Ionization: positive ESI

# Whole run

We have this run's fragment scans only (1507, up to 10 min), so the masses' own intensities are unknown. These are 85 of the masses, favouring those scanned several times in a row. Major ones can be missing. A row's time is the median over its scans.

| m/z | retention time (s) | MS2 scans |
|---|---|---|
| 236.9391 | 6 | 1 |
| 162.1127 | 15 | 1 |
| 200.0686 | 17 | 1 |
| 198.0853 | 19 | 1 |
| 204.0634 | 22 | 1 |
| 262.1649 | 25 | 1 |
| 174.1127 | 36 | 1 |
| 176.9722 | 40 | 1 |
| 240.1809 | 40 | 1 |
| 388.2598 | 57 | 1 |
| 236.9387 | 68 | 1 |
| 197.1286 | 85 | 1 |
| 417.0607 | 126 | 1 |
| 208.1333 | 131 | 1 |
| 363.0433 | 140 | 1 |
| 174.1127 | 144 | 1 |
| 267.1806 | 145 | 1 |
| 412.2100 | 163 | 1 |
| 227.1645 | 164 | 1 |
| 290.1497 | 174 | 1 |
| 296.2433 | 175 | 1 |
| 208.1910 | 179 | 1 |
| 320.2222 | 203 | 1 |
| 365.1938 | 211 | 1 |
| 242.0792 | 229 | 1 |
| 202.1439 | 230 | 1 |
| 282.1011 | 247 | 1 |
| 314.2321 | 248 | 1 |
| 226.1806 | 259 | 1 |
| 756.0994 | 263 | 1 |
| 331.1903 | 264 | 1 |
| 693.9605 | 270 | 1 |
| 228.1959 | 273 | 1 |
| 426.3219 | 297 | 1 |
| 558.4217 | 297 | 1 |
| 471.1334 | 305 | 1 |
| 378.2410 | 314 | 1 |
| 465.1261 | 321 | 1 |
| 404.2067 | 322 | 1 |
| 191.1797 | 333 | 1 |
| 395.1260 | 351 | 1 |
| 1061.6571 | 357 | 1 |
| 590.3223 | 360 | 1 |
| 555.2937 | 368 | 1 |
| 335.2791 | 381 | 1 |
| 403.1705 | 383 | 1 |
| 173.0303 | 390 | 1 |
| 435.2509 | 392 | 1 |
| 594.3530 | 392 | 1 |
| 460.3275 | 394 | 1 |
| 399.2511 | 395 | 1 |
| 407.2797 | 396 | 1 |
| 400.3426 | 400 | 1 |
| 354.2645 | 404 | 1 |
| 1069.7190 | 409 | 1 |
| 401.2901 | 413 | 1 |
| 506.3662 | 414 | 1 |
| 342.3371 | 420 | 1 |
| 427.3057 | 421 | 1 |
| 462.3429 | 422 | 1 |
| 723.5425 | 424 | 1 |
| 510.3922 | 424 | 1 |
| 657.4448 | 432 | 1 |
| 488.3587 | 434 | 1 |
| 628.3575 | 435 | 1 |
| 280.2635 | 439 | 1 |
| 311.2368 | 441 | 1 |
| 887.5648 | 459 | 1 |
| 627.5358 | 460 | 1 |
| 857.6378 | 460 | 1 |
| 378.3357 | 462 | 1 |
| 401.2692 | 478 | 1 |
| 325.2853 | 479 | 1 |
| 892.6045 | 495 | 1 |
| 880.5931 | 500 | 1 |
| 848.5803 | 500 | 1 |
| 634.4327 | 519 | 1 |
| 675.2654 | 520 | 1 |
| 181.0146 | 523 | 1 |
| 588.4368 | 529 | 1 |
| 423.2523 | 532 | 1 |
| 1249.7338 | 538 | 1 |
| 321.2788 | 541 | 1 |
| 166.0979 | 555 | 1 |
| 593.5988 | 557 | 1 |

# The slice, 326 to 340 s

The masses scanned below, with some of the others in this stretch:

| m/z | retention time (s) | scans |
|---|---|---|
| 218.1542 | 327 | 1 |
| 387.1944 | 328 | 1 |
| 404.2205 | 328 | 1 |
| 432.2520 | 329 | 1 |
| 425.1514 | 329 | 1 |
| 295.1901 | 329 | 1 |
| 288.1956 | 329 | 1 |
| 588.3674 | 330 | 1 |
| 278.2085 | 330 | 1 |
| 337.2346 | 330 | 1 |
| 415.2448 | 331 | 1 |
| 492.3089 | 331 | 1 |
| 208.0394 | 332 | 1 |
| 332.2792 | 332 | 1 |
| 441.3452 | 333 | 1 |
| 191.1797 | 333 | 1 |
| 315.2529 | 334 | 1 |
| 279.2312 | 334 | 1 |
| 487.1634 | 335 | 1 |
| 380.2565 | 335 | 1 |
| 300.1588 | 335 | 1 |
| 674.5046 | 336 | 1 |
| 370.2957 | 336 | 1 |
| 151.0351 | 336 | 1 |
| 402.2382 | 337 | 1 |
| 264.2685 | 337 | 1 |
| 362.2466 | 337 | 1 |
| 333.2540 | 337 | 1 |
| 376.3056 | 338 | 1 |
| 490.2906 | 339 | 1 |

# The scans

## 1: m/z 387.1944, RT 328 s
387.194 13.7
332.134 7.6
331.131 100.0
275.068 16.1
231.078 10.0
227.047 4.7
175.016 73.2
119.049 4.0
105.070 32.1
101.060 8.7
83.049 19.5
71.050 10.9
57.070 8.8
Small ions: 105.070 C8H9+, 101.060 C5H9O2+, 83.049 C5H7O+, 71.050 C4H7O+, 57.070 C4H9+. Formula candidates: C19H32O6P+ 0.08. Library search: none.

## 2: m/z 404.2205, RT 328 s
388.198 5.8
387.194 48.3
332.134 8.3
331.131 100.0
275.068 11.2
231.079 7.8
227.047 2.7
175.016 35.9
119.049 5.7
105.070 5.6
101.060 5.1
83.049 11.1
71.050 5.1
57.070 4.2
Reads as metal adduct ion.

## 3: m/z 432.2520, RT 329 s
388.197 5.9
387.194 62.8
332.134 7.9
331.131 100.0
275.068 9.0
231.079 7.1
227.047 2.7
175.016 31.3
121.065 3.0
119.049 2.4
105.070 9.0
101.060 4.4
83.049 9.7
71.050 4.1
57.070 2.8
Precursor loses C2H7N to 387.194. Small ions: 105.070 C8H9+, 83.049 C5H7O+. Formula candidates: C21H39NO6P+ 0.16. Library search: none.

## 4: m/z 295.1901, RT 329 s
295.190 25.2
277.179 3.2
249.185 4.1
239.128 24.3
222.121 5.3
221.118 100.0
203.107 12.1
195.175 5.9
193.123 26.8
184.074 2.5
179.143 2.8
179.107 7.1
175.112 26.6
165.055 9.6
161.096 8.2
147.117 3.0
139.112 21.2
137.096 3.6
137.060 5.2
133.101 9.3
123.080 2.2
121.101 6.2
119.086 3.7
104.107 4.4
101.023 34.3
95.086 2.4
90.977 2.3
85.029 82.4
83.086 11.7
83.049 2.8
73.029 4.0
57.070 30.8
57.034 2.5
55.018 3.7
C17H27O4+; most likely C17H26O4 as [M+H]+. No structure assigned.
Peak assignments: 295.190: C17H27O4+ precursor; 249.185: C16H25O2+ (CH2O2 lost); 239.128: C13H19O4+ (C4H8 lost); 221.118: C13H17O3+ (C4H10O lost); 195.175: C13H23O+ (C4H4O3 lost); 193.123: C12H17O2+ (C5H10O2 lost); 179.107: C11H15O2+ (C6H12O2 lost); 175.112: C12H15O+ (C5H12O3 lost); 165.055: C9H9O3+ (C8H18O lost); 161.096: C11H13O+ (C6H14O3 lost); 139.112: C9H15O+ (C8H12O3 lost); 137.060: C8H9O2+ (C9H18O2 lost); 133.101: C10H13+ (C7H14O4 lost); 121.101: C9H13+ (C8H14O4 lost); 101.023: C4H5O3+ (C13H22O lost); 85.029: C4H5O2+; 83.086: C6H11+; 57.070: C4H9+

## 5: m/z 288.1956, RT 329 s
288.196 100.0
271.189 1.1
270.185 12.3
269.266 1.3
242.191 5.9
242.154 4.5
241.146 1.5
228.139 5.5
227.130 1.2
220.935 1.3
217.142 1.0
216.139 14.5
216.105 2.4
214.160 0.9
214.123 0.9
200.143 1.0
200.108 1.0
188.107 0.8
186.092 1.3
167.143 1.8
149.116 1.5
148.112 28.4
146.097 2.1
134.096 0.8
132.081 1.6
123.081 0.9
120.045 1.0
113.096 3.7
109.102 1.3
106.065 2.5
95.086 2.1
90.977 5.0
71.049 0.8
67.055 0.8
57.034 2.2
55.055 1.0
Formula only (level 4): ion C18H26NO2+; adduct uncertain.
Peak assignments: 288.196: C18H26NO2+ precursor; 270.185: C18H24NO+ (H2O lost); 242.191: C17H24N+ (CH2O2 lost); 242.154: C16H20NO+ (C2H6O lost); 228.139: C15H18NO+ (C3H8O lost); 216.139: C14H18NO+ (C4H8O lost); 186.092: C12H12NO+ (C6H14O lost); 167.143: C11H19O+ (C7H7NO lost); 148.112: C10H14N+ (C8H12O2 lost); 146.097: C10H12N+ (C8H14O2 lost); 132.081: C9H10N+ (C9H16O2 lost); 113.096: C7H13O+ (C11H13NO lost); 109.102: C8H13+ (C10H13NO2 lost); 106.065: C7H8N+ (C11H18O2 lost); 95.086: C7H11+ (C11H15NO2 lost); 57.034: C3H5O+

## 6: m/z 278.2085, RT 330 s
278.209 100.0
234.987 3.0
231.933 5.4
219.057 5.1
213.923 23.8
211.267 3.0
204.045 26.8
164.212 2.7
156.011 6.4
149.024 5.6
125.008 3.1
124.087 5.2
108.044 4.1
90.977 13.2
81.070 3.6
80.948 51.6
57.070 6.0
Small ions: 81.070 C6H9+, 57.070 C4H9+. Formula: undetermined. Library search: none.

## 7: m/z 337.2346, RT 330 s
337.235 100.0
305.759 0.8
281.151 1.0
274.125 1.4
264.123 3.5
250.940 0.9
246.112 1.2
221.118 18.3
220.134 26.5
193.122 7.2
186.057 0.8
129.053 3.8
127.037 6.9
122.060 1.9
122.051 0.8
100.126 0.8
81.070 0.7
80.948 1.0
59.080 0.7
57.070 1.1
Ion formula probably C18H34NaO4+. A better scan would help confirm this.

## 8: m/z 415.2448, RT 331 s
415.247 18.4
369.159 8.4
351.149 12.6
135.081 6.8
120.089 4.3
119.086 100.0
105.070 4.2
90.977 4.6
Ion formula probably C23H36NaO5+. A better scan would help confirm this.
Peak assignments: 415.247: C23H36NaO5+ precursor; 135.081: C9H11O+; 119.086: C9H11+; 105.070: C8H9+

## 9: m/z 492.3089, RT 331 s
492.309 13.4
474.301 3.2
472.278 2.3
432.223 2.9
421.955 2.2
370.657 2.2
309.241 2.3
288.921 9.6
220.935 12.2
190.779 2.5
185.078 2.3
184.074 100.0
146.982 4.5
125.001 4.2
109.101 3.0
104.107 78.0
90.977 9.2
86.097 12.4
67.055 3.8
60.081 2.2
Tentatively the lipid LPC 16:2 (C24H46NO7P, [M+H]+).
Peak assignments: 492.309: C24H47NO7P+ precursor; 184.074: C5H15NO4P+; 125.001: C2H6O4P+; 104.107: C5H14NO+; 86.097: C5H12N+

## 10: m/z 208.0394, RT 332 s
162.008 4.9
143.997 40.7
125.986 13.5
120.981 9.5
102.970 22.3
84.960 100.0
Probably not a sample metabolite as such: calcium adduct ion, CaC7H10N3O2+.

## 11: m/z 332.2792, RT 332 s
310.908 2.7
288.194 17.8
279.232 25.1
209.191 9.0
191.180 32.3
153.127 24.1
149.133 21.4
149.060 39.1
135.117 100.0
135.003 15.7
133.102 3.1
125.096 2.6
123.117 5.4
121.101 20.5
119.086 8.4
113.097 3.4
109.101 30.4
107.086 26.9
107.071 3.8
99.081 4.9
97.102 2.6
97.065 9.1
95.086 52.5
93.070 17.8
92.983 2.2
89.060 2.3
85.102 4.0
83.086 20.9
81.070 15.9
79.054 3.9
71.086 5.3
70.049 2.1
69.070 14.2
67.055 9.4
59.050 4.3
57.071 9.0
Ion formula probably C18H38NO4+.
Ranked candidates for C18H34O4 [M+NH4]+: CC(C)CC(C)(C#CC(C)(CC(C)C)OCCO)OCCO 0.20; something else 0.80
Peak assignments: 279.232: C18H31O2+ (2 H2O + NH3 lost); 153.127: C10H17O+; 149.133: C11H17+; 135.117: C10H15+; 123.117: C9H15+; 121.101: C9H13+; 119.086: C9H11+; 109.101: C8H13+; 107.086: C8H11+; 99.081: C6H11O+; 97.065: C6H9O+; 95.086: C7H11+; 93.070: C7H9+; 83.086: C6H11+; 81.070: C6H9+; 71.086: C5H11+; 69.070: C5H9+; 67.055: C5H7+; 59.050: C3H7O+; 57.071: C4H9+

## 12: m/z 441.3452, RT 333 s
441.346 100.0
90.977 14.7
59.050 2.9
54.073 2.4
Ion formula C26H46N2NaO2+; adduct and structure open. Another ion of the same compound would help confirm this.

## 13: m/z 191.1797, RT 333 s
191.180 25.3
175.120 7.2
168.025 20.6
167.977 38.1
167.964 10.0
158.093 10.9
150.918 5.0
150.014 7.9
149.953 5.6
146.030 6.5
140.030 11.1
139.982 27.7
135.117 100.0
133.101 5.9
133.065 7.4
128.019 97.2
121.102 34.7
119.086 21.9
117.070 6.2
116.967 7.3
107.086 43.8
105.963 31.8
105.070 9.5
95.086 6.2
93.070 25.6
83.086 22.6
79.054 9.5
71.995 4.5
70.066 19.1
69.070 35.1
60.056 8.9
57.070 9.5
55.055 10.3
Precursor loses C4H8 to 135.117. Small ions: 135.117 C10H15+, 133.101 C10H13+, 121.102 C9H13+, 119.086 C9H11+, 107.086 C8H11+, 105.070 C8H9+, 95.086 C7H11+, 93.070 C7H9+, 83.086 C6H11+, 79.054 C6H7+, 69.070 C5H9+, 57.070 C4H9+, 55.055 C4H7+. Formula: undetermined. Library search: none.

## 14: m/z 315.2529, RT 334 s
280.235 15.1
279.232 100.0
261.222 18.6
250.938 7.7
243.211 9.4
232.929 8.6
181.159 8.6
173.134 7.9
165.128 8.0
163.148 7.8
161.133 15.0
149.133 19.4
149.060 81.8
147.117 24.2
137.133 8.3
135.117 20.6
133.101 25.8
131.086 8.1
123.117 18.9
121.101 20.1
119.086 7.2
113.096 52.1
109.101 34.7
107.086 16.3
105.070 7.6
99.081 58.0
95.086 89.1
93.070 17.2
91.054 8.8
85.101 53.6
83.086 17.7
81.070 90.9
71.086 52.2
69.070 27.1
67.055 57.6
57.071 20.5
C18H35O4+; most likely C18H34O4 as [M+H]+. No structure assigned.
Peak assignments: 279.232: C18H31O2+ (2 H2O lost); 261.222: C18H29O+ (3 H2O lost); 243.211: C18H27+; 181.159: C12H21O+ (C6H14O3 lost); 173.134: C13H17+; 165.128: C11H17O+; 163.148: C12H19+; 161.133: C12H17+; 149.133: C11H17+; 147.117: C11H15+; 137.133: C10H17+ (C8H18O4 lost); 135.117: C10H15+; 133.101: C10H13+; 131.086: C10H11+; 123.117: C9H15+ (C9H20O4 lost); 121.101: C9H13+; 119.086: C9H11+; 113.096: C7H13O+; 109.101: C8H13+; 107.086: C8H11+; 105.070: C8H9+; 99.081: C6H11O+; 95.086: C7H11+; 93.070: C7H9+; 91.054: C7H7+; 85.101: C6H13+; 83.086: C6H11+; 81.070: C6H9+; 71.086: C5H11+; 69.070: C5H9+; 67.055: C5H7+; 57.071: C4H9+

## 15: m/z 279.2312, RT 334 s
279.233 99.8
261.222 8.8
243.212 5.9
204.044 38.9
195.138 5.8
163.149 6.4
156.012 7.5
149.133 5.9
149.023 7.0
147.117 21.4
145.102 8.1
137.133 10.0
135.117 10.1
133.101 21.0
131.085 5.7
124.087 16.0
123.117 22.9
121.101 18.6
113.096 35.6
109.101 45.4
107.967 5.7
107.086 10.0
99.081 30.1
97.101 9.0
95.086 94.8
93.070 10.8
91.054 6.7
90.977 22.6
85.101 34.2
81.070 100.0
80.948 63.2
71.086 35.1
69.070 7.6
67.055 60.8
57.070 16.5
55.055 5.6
Comes out with scan 14, and together they fit one molecule, C18H34O4, as [M+H]+ there and [M+H-2H2O]+ here. The ion is then C18H31O2+.
Peak assignments: 279.233: C18H31O2+ precursor; 261.222: C18H29O+ (H2O lost); 243.212: C18H27+ (2 H2O lost); 195.138: C12H19O2+ (C6H12 lost); 163.149: C12H19+ (C6H12O2 lost); 149.133: C11H17+ (C7H14O2 lost); 147.117: C11H15+ (C7H16O2 lost); 145.102: C11H13+; 137.133: C10H17+ (C8H14O2 lost); 135.117: C10H15+ (C8H16O2 lost); 133.101: C10H13+ (C8H18O2 lost); 131.085: C10H11+; 123.117: C9H15+ (C9H16O2 lost); 121.101: C9H13+ (C9H18O2 lost); 113.096: C7H13O+ (C11H18O lost); 109.101: C8H13+ (C10H18O2 lost); 107.086: C8H11+ (C10H20O2 lost); 99.081: C6H11O+ (C12H20O lost); 97.101: C7H13+ (C11H18O2 lost); 95.086: C7H11+ (C11H20O2 lost); 93.070: C7H9+ (C11H22O2 lost); 91.054: C7H7+ (C11H24O2 lost); 85.101: C6H13+ (C12H18O2 lost); 81.070: C6H9+ (C12H22O2 lost); 71.086: C5H11+; 69.070: C5H9+; 67.055: C5H7+; 57.070: C4H9+; 55.055: C4H7+

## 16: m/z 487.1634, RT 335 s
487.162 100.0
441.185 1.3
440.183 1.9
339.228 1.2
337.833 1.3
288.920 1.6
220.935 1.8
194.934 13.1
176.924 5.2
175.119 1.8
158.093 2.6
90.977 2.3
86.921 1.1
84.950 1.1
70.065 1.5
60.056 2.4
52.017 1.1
Small ions: 158.093 C6H12N3O2+, 70.065 C4H8N+. Formula: undetermined. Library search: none.

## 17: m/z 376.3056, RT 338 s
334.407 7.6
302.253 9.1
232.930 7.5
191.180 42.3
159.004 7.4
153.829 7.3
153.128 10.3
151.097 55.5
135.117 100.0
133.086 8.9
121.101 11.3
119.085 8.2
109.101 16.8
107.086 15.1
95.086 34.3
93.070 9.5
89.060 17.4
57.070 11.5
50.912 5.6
C20H42NO5+; most likely C20H38O5 as [M+NH4]+. No structure assigned.
Peak assignments: 191.180: C14H23+; 153.128: C10H17O+; 151.097: C6H15O4+; 135.117: C10H15+; 121.101: C9H13+; 119.085: C9H11+; 109.101: C8H13+; 107.086: C8H11+; 95.086: C7H11+; 93.070: C7H9+; 57.070: C4H9+

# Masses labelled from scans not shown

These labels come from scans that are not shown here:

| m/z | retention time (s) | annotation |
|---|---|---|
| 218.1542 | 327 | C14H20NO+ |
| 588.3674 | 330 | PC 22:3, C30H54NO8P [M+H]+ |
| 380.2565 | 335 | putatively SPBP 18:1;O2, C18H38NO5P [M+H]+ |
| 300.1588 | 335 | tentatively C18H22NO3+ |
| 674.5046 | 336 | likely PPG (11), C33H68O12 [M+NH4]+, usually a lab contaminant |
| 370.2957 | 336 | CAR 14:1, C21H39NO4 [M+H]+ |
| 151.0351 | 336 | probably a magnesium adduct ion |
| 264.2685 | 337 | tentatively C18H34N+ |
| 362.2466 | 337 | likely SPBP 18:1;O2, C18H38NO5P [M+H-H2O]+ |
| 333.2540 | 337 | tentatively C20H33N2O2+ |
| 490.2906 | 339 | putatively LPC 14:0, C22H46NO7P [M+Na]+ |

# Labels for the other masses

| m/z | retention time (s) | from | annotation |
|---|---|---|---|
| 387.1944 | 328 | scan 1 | unassigned |
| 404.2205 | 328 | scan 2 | probably a metal adduct ion |
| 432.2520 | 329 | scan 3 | unassigned |
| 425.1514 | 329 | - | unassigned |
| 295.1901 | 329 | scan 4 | probably C17H26O4 [M+H]+ |
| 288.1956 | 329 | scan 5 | C18H26NO2+ |
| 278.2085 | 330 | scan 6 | unassigned |
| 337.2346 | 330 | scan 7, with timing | probably [M+Na]+ of the molecule that gives 315.2529 (C18H34O4) |
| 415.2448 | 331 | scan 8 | tentatively C23H36NaO5+ |
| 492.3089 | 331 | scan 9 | tentatively LPC 16:2, C24H46NO7P [M+H]+ |
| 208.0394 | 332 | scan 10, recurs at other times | probably a calcium adduct ion (perhaps background, or a peak's tail) |
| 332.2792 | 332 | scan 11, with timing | probably [M+NH4]+ of the molecule that gives 315.2529 (C18H34O4) |
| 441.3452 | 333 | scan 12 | probably C26H46N2NaO2+ |
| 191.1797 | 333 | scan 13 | unassigned |
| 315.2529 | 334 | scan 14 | probably C18H34O4 [M+H]+ |
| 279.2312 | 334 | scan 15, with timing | probably [M+H-2H2O]+ of the molecule that gives 315.2529 (C18H34O4) |
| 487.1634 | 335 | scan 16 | unassigned |
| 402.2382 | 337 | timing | probably [M+Na]+ of the molecule that gives 380.2565 (putatively SPBP 18:1;O2) |
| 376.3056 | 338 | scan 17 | probably C20H38O5 [M+NH4]+ |

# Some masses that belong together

- At 334 s, 4 masses probably come from one molecule, C18H34O4: 315.2529 [M+H]+, 337.2346 [M+Na]+, 332.2792 [M+NH4]+ and 279.2312 [M+H-2H2O]+.
- At 335 s, 2 masses probably come from one molecule, putatively SPBP 18:1;O2 (C18H38NO5P): 380.2565 [M+H]+ and 402.2382 [M+Na]+.